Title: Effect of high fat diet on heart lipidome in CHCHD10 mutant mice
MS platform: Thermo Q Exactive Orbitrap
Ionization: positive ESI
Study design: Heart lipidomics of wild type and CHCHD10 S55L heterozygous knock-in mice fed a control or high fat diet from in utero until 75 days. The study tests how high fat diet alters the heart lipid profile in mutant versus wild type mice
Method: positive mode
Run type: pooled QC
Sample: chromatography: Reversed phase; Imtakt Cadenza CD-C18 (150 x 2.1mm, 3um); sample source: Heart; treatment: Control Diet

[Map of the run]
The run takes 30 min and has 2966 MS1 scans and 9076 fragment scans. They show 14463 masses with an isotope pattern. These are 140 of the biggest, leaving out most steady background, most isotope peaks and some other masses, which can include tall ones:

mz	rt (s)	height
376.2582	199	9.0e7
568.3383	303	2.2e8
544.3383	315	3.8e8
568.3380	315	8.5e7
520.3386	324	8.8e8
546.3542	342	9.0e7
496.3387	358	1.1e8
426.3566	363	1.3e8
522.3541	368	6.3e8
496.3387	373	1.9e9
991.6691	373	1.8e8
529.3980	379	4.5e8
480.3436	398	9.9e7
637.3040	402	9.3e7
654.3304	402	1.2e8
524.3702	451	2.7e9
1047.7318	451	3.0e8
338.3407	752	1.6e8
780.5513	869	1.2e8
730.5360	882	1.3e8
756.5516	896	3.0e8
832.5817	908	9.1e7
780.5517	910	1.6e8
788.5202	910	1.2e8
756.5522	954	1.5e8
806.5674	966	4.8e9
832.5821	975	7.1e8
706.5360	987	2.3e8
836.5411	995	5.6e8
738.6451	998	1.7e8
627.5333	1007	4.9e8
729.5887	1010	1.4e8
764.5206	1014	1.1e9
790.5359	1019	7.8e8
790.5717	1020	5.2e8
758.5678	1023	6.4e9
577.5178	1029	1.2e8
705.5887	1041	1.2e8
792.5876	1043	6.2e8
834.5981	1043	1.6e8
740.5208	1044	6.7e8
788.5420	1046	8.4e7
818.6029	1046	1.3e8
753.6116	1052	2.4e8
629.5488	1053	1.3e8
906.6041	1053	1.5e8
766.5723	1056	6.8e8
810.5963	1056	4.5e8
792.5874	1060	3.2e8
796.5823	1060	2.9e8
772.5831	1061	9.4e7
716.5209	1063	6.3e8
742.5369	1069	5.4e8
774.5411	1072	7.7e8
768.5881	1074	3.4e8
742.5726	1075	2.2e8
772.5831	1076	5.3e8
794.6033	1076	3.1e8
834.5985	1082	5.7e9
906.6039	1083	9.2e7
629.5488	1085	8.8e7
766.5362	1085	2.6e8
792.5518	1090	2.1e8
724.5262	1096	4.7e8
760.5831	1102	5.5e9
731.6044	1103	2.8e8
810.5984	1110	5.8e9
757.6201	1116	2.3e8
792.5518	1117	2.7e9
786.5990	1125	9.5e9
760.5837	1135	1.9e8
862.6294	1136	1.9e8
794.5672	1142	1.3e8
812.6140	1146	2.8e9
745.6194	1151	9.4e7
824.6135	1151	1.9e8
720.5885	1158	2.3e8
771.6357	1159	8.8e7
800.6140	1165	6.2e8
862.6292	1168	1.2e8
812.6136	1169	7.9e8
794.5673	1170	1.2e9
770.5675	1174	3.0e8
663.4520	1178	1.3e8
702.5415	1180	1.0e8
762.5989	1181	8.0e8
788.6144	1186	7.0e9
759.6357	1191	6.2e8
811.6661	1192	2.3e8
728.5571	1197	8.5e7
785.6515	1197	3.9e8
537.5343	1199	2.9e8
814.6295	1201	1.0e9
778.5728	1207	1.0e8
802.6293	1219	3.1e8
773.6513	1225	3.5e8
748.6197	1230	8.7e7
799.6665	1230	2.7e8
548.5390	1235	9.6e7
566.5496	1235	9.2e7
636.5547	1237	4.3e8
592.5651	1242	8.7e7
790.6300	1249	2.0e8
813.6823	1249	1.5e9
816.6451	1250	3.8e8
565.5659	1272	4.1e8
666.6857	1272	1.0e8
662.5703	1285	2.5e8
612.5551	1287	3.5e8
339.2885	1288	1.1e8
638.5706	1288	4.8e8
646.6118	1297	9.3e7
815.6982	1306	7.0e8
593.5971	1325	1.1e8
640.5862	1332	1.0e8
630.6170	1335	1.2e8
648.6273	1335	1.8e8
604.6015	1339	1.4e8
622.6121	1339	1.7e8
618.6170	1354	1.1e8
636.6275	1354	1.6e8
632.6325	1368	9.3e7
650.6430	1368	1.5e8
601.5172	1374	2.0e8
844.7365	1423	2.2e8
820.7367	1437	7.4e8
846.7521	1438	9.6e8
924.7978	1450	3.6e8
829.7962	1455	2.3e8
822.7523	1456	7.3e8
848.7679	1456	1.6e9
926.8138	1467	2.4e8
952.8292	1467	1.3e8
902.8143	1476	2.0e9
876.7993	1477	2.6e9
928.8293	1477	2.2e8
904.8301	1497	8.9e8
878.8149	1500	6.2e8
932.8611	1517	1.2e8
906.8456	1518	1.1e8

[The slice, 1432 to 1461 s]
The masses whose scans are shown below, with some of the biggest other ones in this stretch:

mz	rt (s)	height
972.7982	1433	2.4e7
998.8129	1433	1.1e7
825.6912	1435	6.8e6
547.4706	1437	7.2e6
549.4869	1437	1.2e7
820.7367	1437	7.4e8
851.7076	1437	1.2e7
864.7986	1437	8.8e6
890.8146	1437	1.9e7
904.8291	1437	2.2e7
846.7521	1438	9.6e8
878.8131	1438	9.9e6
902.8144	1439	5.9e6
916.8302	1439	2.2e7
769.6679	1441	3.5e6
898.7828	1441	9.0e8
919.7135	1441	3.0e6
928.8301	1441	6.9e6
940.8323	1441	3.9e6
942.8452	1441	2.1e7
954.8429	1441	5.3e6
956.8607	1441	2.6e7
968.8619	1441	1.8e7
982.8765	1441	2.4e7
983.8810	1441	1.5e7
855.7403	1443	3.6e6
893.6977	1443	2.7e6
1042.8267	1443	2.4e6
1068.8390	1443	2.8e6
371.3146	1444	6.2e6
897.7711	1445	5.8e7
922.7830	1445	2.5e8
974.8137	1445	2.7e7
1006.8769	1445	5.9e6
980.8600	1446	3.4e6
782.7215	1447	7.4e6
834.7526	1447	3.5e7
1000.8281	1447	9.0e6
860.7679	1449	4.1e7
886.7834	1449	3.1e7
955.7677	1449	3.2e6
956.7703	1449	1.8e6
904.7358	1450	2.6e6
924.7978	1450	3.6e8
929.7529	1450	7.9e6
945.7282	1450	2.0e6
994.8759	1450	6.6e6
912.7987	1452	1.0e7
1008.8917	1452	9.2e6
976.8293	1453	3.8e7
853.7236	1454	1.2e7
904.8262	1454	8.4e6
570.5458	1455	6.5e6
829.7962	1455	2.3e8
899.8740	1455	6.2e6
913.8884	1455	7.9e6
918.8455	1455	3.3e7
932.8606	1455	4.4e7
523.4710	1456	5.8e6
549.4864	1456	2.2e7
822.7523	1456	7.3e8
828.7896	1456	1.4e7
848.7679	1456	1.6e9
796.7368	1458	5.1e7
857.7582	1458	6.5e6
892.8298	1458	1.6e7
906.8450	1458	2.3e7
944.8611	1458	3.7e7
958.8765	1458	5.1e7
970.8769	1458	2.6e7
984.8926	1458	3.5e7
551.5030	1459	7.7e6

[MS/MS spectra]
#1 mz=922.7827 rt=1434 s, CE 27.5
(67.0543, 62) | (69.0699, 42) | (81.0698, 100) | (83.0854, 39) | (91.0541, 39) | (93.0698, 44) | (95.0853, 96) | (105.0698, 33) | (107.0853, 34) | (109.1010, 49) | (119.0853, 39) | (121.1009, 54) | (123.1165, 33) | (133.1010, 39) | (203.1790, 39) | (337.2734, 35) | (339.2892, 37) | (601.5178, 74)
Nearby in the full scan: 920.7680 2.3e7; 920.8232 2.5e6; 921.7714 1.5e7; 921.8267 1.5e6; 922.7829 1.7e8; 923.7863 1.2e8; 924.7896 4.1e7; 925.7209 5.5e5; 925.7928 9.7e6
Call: Level 3: TG 56:7 | C59H100O6 | [M+NH4]+.
Fragment ions:
601.5178 C39H69O4+
339.2892 C21H39O3+
337.2734 C21H37O3+
203.1790 C15H23+
133.1010 C10H13+
123.1165 C9H15+
121.1009 C9H13+
119.0853 C9H11+
109.1010 C8H13+
107.0853 C8H11+
105.0698 C8H9+
95.0853 C7H11+
93.0698 C7H9+
91.0541 C7H7+
83.0854 C6H11+
81.0698 C6H9+
69.0699 C5H9+
67.0543 C5H7+

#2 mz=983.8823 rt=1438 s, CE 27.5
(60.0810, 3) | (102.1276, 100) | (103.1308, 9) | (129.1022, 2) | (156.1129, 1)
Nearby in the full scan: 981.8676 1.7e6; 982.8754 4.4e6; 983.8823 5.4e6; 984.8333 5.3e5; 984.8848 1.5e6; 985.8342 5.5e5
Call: Best ion formula, uncertain: C63H116NO6+. Class: Glycerolipids. What was isolated is the M+1 isotope of that ion.

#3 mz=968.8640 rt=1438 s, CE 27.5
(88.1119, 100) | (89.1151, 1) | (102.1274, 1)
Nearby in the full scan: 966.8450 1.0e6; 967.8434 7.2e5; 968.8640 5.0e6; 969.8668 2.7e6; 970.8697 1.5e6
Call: Best ion formula, uncertain: C62H114NO6+. This scan alone may not settle the call.

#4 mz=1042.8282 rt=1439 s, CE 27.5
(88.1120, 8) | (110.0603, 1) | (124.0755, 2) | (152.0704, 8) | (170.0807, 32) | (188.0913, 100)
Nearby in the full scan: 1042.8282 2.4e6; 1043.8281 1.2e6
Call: Fragments with one fitting formula: 170.0807 C8H12NO3+, 152.0704 C8H10NO2+, 88.1120 C5H14N+. Formula: undetermined. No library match.

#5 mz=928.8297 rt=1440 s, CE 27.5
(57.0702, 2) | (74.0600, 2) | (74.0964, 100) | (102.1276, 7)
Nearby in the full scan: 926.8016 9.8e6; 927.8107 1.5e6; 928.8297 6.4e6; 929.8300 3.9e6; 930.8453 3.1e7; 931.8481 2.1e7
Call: Best ion formula, uncertain: C59H110NO6+.

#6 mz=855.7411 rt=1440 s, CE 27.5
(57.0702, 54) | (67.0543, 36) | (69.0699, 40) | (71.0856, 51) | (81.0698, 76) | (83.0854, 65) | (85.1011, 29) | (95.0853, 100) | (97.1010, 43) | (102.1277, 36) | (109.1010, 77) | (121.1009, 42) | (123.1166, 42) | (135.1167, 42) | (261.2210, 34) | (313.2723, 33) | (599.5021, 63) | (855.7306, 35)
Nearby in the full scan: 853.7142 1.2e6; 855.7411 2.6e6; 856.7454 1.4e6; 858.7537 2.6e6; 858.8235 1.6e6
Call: C55H99O6+; most likely C55H98O6 as [M+H]+. No structure assigned. Class: Glycerolipids. This scan alone may not settle the call.
Fragment ions:
599.5021 C39H67O4+
313.2723 C19H37O3+
261.2210 C18H29O+
135.1167 C10H15+
123.1166 C9H15+
121.1009 C9H13+
109.1010 C8H13+
97.1010 C7H13+
95.0853 C7H11+
85.1011 C6H13+
83.0854 C6H11+
81.0698 C6H9+
71.0856 C5H11+
69.0699 C5H9+
67.0543 C5H7+
57.0702 C4H9+

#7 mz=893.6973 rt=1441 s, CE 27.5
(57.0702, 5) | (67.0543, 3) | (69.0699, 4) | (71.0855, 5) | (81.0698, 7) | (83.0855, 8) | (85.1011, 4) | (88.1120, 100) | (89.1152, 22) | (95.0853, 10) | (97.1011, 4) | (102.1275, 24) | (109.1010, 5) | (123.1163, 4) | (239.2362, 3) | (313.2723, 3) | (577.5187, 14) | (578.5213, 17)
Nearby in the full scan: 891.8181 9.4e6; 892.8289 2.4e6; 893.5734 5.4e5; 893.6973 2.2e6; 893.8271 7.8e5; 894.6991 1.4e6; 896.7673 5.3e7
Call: Elutes with scan 6, and together they fit one molecule, C55H98O6, as [M+H]+ there and [M+K]+ here. The ion is then C55H98KO6+.

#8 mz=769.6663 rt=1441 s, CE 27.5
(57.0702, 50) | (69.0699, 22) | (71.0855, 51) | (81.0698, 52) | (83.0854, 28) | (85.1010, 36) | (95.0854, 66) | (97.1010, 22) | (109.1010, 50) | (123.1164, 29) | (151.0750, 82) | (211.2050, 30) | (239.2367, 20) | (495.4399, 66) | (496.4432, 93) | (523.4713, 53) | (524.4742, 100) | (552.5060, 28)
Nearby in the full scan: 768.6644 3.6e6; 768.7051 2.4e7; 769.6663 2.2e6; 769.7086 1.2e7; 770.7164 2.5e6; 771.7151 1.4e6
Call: Fragments with one fitting formula: 123.1164 C9H15+, 109.1010 C8H13+, 97.1010 C7H13+, 95.0854 C7H11+, 85.1010 C6H13+, 83.0854 C6H11+, 81.0698 C6H9+, 71.0855 C5H11+, 69.0699 C5H9+, 57.0702 C4H9+. Formula: undetermined. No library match. The spectrum may be mixed.

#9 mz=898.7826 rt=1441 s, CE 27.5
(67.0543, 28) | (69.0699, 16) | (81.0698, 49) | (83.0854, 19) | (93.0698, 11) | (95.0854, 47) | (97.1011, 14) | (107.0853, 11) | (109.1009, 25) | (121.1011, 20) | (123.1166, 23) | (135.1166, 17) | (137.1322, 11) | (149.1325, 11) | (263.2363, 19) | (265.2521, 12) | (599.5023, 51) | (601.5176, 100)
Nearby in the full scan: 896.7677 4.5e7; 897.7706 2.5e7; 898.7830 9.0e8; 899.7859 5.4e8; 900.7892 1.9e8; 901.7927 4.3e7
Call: [M+NH4]+ of TG 54:5, C57H100O6 (rule-based lipid annotation). Only the total of carbons and double bonds is known.
Fragment ions:
601.5176 C39H69O4+
599.5023 C39H67O4+
265.2521 C18H33O+
263.2363 C18H31O+
149.1325 C11H17+
137.1322 C10H17+
135.1166 C10H15+
123.1166 C9H15+
121.1011 C9H13+
109.1009 C8H13+
107.0853 C8H11+
97.1011 C7H13+
95.0854 C7H11+
93.0698 C7H9+
83.0854 C6H11+
81.0698 C6H9+
69.0699 C5H9+
67.0543 C5H7+

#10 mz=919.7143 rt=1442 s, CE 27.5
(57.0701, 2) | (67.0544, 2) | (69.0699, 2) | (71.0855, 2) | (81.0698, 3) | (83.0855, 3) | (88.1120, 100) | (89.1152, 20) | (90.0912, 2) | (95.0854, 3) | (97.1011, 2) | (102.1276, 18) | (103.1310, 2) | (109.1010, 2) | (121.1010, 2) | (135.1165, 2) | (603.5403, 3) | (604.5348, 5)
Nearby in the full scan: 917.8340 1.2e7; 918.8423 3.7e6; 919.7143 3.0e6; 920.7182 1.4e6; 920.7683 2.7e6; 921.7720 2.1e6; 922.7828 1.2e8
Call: Elutes with scan 9, and together they fit one molecule, C57H100O6, as [M+NH4]+ there and [M+K]+ here. That would make the ion C57H100KO6+.

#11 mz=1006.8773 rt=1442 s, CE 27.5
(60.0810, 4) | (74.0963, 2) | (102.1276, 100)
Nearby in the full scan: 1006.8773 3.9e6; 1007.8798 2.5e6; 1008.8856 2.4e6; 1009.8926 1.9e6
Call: Best ion formula, uncertain: C65H116NO6+.

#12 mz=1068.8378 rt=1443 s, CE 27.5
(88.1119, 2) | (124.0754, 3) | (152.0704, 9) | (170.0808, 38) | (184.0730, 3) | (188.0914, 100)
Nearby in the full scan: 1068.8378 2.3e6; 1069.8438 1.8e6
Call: Fragments with one fitting formula: 170.0808 C8H12NO3+, 152.0704 C8H10NO2+. Formula: undetermined. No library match.

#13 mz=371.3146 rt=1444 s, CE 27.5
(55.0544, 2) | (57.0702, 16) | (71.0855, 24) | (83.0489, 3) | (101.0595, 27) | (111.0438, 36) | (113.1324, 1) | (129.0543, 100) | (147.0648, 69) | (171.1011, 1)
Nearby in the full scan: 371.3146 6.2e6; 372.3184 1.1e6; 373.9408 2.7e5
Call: Level 2: Di(2-ethylhexyl) adipate | C22H42O4 | [M+H]+ | CCCCC(CC)COC(=O)CCCCC(=O)OCC(CC)CCCC.
Fragment ions:
147.0648 C6H11O4+
129.0543 C6H9O3+
111.0438 C6H7O2+
101.0595 C5H9O2+
71.0855 C5H11+
57.0702 C4H9+ from *CCCC
55.0544 C4H7+

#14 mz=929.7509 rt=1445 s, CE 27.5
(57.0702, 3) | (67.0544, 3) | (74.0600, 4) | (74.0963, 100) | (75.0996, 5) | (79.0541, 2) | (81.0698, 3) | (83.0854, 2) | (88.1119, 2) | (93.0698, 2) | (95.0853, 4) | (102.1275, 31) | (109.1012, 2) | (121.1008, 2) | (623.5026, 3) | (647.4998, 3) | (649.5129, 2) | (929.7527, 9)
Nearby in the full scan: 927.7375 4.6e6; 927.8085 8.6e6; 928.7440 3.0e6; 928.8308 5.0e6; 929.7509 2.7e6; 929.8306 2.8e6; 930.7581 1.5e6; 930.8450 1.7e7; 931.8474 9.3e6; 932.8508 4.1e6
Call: Best ion formula, uncertain: C59H102NaO6+. Some main peaks are unassigned, so the spectrum may be mixed. The spectrum may be mixed.

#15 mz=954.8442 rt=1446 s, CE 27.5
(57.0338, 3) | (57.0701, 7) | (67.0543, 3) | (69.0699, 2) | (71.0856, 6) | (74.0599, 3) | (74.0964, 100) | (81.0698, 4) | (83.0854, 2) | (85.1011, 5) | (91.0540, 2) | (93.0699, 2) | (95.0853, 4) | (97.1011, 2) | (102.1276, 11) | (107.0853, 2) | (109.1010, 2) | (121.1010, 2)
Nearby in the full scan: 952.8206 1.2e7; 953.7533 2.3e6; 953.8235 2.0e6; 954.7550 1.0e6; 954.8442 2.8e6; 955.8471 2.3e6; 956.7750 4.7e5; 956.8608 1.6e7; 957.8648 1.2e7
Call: Best ion formula, uncertain: C61H112NO6+. This scan alone may not settle the call.
Fragment ions:
95.0853 C7H11+
85.1011 C6H13+
71.0856 C5H11+
57.0701 C4H9+

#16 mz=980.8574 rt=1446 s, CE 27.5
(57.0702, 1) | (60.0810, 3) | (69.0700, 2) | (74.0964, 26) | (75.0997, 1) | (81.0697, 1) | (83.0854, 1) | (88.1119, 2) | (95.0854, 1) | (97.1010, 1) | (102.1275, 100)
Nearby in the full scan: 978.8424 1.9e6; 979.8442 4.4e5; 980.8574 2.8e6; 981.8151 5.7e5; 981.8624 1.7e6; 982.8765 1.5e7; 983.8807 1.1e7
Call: Best ion formula, uncertain: C63H114NO6+. This scan alone may not settle the call.

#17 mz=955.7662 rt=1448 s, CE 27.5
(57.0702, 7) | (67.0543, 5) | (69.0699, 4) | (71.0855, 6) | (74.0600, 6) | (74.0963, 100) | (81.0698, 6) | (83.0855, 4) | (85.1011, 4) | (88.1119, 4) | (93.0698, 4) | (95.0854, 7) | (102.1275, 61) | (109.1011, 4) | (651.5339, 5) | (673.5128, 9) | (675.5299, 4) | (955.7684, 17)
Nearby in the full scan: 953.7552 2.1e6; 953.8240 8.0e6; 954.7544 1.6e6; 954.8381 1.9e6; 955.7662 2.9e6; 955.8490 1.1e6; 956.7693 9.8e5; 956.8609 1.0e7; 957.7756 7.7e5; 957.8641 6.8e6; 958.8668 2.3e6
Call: Best ion formula, uncertain: C61H104NaO6+. Some main peaks are unassigned, so the spectrum may be mixed.

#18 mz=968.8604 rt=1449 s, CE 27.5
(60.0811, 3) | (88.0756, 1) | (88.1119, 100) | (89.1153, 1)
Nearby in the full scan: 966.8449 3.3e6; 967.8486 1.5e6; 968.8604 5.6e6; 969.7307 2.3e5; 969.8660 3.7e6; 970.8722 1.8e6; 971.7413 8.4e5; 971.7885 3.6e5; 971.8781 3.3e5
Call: Best ion formula, uncertain: C62H114NO6+.

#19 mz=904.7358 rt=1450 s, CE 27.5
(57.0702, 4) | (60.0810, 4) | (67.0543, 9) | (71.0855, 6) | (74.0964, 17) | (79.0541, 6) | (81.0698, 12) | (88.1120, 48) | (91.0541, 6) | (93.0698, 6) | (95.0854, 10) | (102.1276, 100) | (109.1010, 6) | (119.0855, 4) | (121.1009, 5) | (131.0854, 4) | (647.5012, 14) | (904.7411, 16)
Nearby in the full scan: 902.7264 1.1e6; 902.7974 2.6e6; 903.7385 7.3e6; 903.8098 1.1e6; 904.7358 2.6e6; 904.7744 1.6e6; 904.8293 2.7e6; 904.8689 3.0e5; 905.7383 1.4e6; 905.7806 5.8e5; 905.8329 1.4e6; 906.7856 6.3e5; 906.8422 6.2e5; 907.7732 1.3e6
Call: Best ion formula, uncertain: C58H98NO6+. The spectrum may be mixed.
Fragment ions:
904.7411 C58H98NO6+ precursor
647.5012 C43H67O4+
131.0854 C10H11+
121.1009 C9H13+
119.0855 C9H11+
109.1010 C8H13+
95.0854 C7H11+
93.0698 C7H9+
91.0541 C7H7+
81.0698 C6H9+
79.0541 C6H7+
71.0855 C5H11+
67.0543 C5H7+
57.0702 C4H9+

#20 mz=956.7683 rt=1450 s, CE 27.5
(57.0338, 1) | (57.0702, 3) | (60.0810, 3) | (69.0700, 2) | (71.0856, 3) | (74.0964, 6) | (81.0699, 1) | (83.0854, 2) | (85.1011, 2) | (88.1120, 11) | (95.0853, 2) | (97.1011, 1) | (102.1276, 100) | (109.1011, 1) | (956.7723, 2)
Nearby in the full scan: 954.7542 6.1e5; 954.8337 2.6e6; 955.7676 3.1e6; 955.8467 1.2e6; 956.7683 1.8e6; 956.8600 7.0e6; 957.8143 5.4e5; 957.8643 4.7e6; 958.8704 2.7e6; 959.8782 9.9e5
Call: Fragments with one fitting formula: 102.1276 C6H16N+, 88.1120 C5H14N+, 74.0964 C4H12N+. Formula: undetermined. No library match. The spectrum may be mixed.

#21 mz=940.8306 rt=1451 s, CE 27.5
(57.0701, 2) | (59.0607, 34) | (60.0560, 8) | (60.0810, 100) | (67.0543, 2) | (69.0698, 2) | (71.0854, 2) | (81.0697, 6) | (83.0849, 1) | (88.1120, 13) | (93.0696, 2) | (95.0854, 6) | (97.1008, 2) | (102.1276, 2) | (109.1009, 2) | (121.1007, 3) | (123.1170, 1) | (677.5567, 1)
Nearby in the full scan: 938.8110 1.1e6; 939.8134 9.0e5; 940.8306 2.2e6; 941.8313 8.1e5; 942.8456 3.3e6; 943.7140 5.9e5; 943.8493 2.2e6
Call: Best ion formula, uncertain: C58H111NNaO6+. Another ion of the same compound would help confirm this.
Fragment ions:
95.0854 C7H11+
88.1120 C5H14N+
81.0697 C6H9+
60.0810 C3H10N+

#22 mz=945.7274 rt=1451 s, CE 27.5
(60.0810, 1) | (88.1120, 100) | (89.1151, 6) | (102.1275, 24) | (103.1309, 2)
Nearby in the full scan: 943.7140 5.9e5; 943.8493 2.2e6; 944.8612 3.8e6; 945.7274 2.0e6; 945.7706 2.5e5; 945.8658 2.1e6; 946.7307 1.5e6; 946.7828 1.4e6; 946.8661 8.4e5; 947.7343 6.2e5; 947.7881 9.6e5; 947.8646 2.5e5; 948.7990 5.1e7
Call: Elutes with scan 14, and together they fit one molecule, C59H102O6, as [M+Na]+ there and [M+K]+ here. The ion is then C59H102KO6+.

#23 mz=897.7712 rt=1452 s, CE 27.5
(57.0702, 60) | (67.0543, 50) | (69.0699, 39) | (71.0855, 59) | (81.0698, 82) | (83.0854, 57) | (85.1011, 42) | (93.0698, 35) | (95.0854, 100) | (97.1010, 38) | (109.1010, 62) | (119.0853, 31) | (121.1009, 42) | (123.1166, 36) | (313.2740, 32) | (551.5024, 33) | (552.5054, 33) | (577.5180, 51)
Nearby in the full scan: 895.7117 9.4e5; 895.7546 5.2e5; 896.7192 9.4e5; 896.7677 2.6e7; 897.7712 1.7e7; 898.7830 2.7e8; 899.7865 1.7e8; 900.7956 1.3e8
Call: Best ion formula, uncertain: C57H102NO6+.

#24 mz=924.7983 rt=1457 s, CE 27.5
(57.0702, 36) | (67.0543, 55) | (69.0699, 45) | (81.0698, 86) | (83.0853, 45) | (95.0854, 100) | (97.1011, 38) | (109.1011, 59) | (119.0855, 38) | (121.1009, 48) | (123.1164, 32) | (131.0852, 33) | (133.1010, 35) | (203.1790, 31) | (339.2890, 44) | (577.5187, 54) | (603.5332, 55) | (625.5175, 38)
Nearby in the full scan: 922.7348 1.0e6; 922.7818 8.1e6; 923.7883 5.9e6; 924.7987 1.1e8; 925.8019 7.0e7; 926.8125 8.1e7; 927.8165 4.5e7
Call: This mass peaks at the same time as that of scan 14, and the two masses fit one molecule, C59H102O6, as [M+Na]+ there and [M+NH4]+ here. Lipid: TG 56:6 (C59H102O6, [M+NH4]+).
Fragment ions:
625.5175 C41H69O4+
603.5332 C39H71O4+
577.5187 C37H69O4+
339.2890 C21H39O3+
203.1790 C15H23+
133.1010 C10H13+
131.0852 C10H11+
123.1164 C9H15+
121.1009 C9H13+
119.0855 C9H11+
109.1011 C8H13+
97.1011 C7H13+
95.0854 C7H11+
83.0853 C6H11+
81.0698 C6H9+
69.0699 C5H9+
67.0543 C5H7+
57.0702 C4H9+

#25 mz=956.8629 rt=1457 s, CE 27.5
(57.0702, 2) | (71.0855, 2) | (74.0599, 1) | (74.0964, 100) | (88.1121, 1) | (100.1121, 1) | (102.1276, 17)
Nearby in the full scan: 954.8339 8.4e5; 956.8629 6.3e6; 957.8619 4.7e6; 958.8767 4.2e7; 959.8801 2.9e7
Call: Ion formula C61H114NO6+; adduct and structure open. This scan alone may not settle the call.

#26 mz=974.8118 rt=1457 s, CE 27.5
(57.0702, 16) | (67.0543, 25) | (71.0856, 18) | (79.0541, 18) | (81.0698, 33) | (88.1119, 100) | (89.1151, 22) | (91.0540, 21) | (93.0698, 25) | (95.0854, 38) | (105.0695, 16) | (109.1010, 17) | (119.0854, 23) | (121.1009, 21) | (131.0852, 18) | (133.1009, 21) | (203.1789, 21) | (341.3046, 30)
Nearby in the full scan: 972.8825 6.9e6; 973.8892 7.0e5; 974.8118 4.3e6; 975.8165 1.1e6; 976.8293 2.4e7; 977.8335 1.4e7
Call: Best ion formula, uncertain: C63H108NO6+.
Fragment ions:
341.3046 C21H41O3+
203.1789 C15H23+
133.1009 C10H13+
131.0852 C10H11+
121.1009 C9H13+
119.0854 C9H11+
109.1010 C8H13+
105.0695 C8H9+
95.0854 C7H11+
93.0698 C7H9+
91.0540 C7H7+
81.0698 C6H9+
79.0541 C6H7+
71.0856 C5H11+
67.0543 C5H7+
57.0702 C4H9+

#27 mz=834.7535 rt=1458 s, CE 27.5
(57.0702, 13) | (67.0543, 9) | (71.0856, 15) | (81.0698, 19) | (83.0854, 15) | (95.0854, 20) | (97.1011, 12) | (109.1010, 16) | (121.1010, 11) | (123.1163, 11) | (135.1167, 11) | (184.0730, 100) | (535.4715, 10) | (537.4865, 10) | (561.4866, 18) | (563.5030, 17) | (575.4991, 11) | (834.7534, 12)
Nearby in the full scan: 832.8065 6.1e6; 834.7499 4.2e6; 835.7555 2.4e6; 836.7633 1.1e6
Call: Fragments with one fitting formula: 135.1167 C10H15+, 123.1163 C9H15+, 121.1010 C9H13+, 109.1010 C8H13+, 97.1011 C7H13+, 95.0854 C7H11+, 83.0854 C6H11+, 81.0698 C6H9+, 71.0856 C5H11+, 67.0543 C5H7+, 57.0702 C4H9+. Formula: undetermined. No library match.

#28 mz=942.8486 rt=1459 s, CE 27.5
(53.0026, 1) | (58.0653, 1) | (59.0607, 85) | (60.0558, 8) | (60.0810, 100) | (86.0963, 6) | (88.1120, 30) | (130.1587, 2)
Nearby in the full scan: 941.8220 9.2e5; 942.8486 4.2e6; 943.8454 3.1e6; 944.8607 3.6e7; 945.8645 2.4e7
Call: Best ion formula, uncertain: C60H112NO6+. This scan alone may not settle the call.

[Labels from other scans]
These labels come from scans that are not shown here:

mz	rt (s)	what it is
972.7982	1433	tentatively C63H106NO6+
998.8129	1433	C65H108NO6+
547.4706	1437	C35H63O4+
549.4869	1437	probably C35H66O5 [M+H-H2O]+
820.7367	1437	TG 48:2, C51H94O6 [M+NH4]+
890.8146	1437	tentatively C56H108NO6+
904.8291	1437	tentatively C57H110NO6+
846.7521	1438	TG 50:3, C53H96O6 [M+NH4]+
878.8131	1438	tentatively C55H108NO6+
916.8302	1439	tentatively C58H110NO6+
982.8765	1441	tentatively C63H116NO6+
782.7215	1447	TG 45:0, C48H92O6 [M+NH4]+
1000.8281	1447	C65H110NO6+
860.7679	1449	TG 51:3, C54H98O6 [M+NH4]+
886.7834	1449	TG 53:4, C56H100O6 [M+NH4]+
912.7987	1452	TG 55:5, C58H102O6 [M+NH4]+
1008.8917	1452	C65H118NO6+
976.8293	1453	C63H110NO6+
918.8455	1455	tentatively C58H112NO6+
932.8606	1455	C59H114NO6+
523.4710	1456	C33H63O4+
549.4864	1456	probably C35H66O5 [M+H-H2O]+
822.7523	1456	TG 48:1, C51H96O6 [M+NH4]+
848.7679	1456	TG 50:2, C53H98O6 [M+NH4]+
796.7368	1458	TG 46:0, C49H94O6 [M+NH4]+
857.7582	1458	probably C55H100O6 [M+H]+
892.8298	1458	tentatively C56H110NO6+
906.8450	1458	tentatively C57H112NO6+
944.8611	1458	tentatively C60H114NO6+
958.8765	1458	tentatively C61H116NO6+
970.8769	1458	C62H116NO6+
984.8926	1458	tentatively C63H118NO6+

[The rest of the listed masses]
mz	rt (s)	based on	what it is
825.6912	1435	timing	probably [M+Na]+ of the molecule that gives 820.7367 (TG 48:2)
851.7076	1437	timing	probably [M+Na]+ of the molecule that gives 846.7521 (TG 50:3)
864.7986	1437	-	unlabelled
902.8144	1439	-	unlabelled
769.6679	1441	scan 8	unlabelled
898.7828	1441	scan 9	TG 54:5, C57H100O6 [M+NH4]+
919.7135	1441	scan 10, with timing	probably [M+K]+ of the molecule that gives 898.7828 (TG 54:5)
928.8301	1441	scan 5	tentatively C59H110NO6+
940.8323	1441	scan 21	tentatively C58H111NNaO6+
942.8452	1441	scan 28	tentatively C60H112NO6+
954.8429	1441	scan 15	tentatively C61H112NO6+
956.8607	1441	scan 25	probably C61H114NO6+
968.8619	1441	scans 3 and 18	tentatively C62H114NO6+
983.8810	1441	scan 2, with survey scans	probably an isotope peak of 982.8765
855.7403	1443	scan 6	probably C55H98O6 [M+H]+
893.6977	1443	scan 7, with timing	probably [M+K]+ of the molecule that gives 855.7403 (C55H98O6)
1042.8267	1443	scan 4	unlabelled
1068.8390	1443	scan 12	unlabelled
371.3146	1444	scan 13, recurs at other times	putatively Di(2-ethylhexyl) adipate, C22H42O4 [M+H]+, usually a lab contaminant (perhaps background, or a peak's tail)
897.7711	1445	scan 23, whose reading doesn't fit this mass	unlabelled
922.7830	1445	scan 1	TG 56:7, C59H100O6 [M+NH4]+
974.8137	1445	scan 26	tentatively C63H108NO6+
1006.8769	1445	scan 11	tentatively C65H116NO6+
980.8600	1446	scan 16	tentatively C63H114NO6+
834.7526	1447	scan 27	unlabelled
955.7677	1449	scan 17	tentatively C61H104NaO6+ (the spectrum may be mixed)
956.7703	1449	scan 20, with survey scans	probably an isotope peak of 955.7677
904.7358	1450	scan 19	tentatively C58H98NO6+ (the spectrum may be mixed)
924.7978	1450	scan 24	TG 56:6, C59H102O6 [M+NH4]+
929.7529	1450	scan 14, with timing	probably [M+Na]+ of the molecule that gives 924.7978 (TG 56:6)
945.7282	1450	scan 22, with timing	probably [M+K]+ of the molecule that gives 924.7978 (TG 56:6)
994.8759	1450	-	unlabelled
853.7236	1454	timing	probably [M+Na]+ of the molecule that gives 848.7679 (TG 50:2)
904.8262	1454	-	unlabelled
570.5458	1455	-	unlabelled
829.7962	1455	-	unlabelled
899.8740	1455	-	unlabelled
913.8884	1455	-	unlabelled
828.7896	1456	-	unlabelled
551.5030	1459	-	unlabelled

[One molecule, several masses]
- At 1437 s, 2 masses probably come from one molecule, TG 48:2 (C51H94O6): 820.7367 [M+NH4]+ and 825.6912 [M+Na]+.
- At 1438 s, 2 masses probably come from one molecule, TG 50:3 (C53H96O6): 846.7521 [M+NH4]+ and 851.7076 [M+Na]+.
- At 1441 s, 2 masses probably come from one molecule, TG 54:5 (C57H100O6): 898.7828 [M+NH4]+ and 919.7135 [M+K]+.
- At 1443 s, 2 masses probably come from one molecule, C55H98O6: 855.7403 [M+H]+ and 893.6977 [M+K]+.
- At 1450 s, 3 masses probably come from one molecule, TG 56:6 (C59H102O6): 924.7978 [M+NH4]+, 929.7529 [M+Na]+ and 945.7282 [M+K]+.
- At 1456 s, 2 masses probably come from one molecule, TG 50:2 (C53H98O6): 848.7679 [M+NH4]+ and 853.7236 [M+Na]+.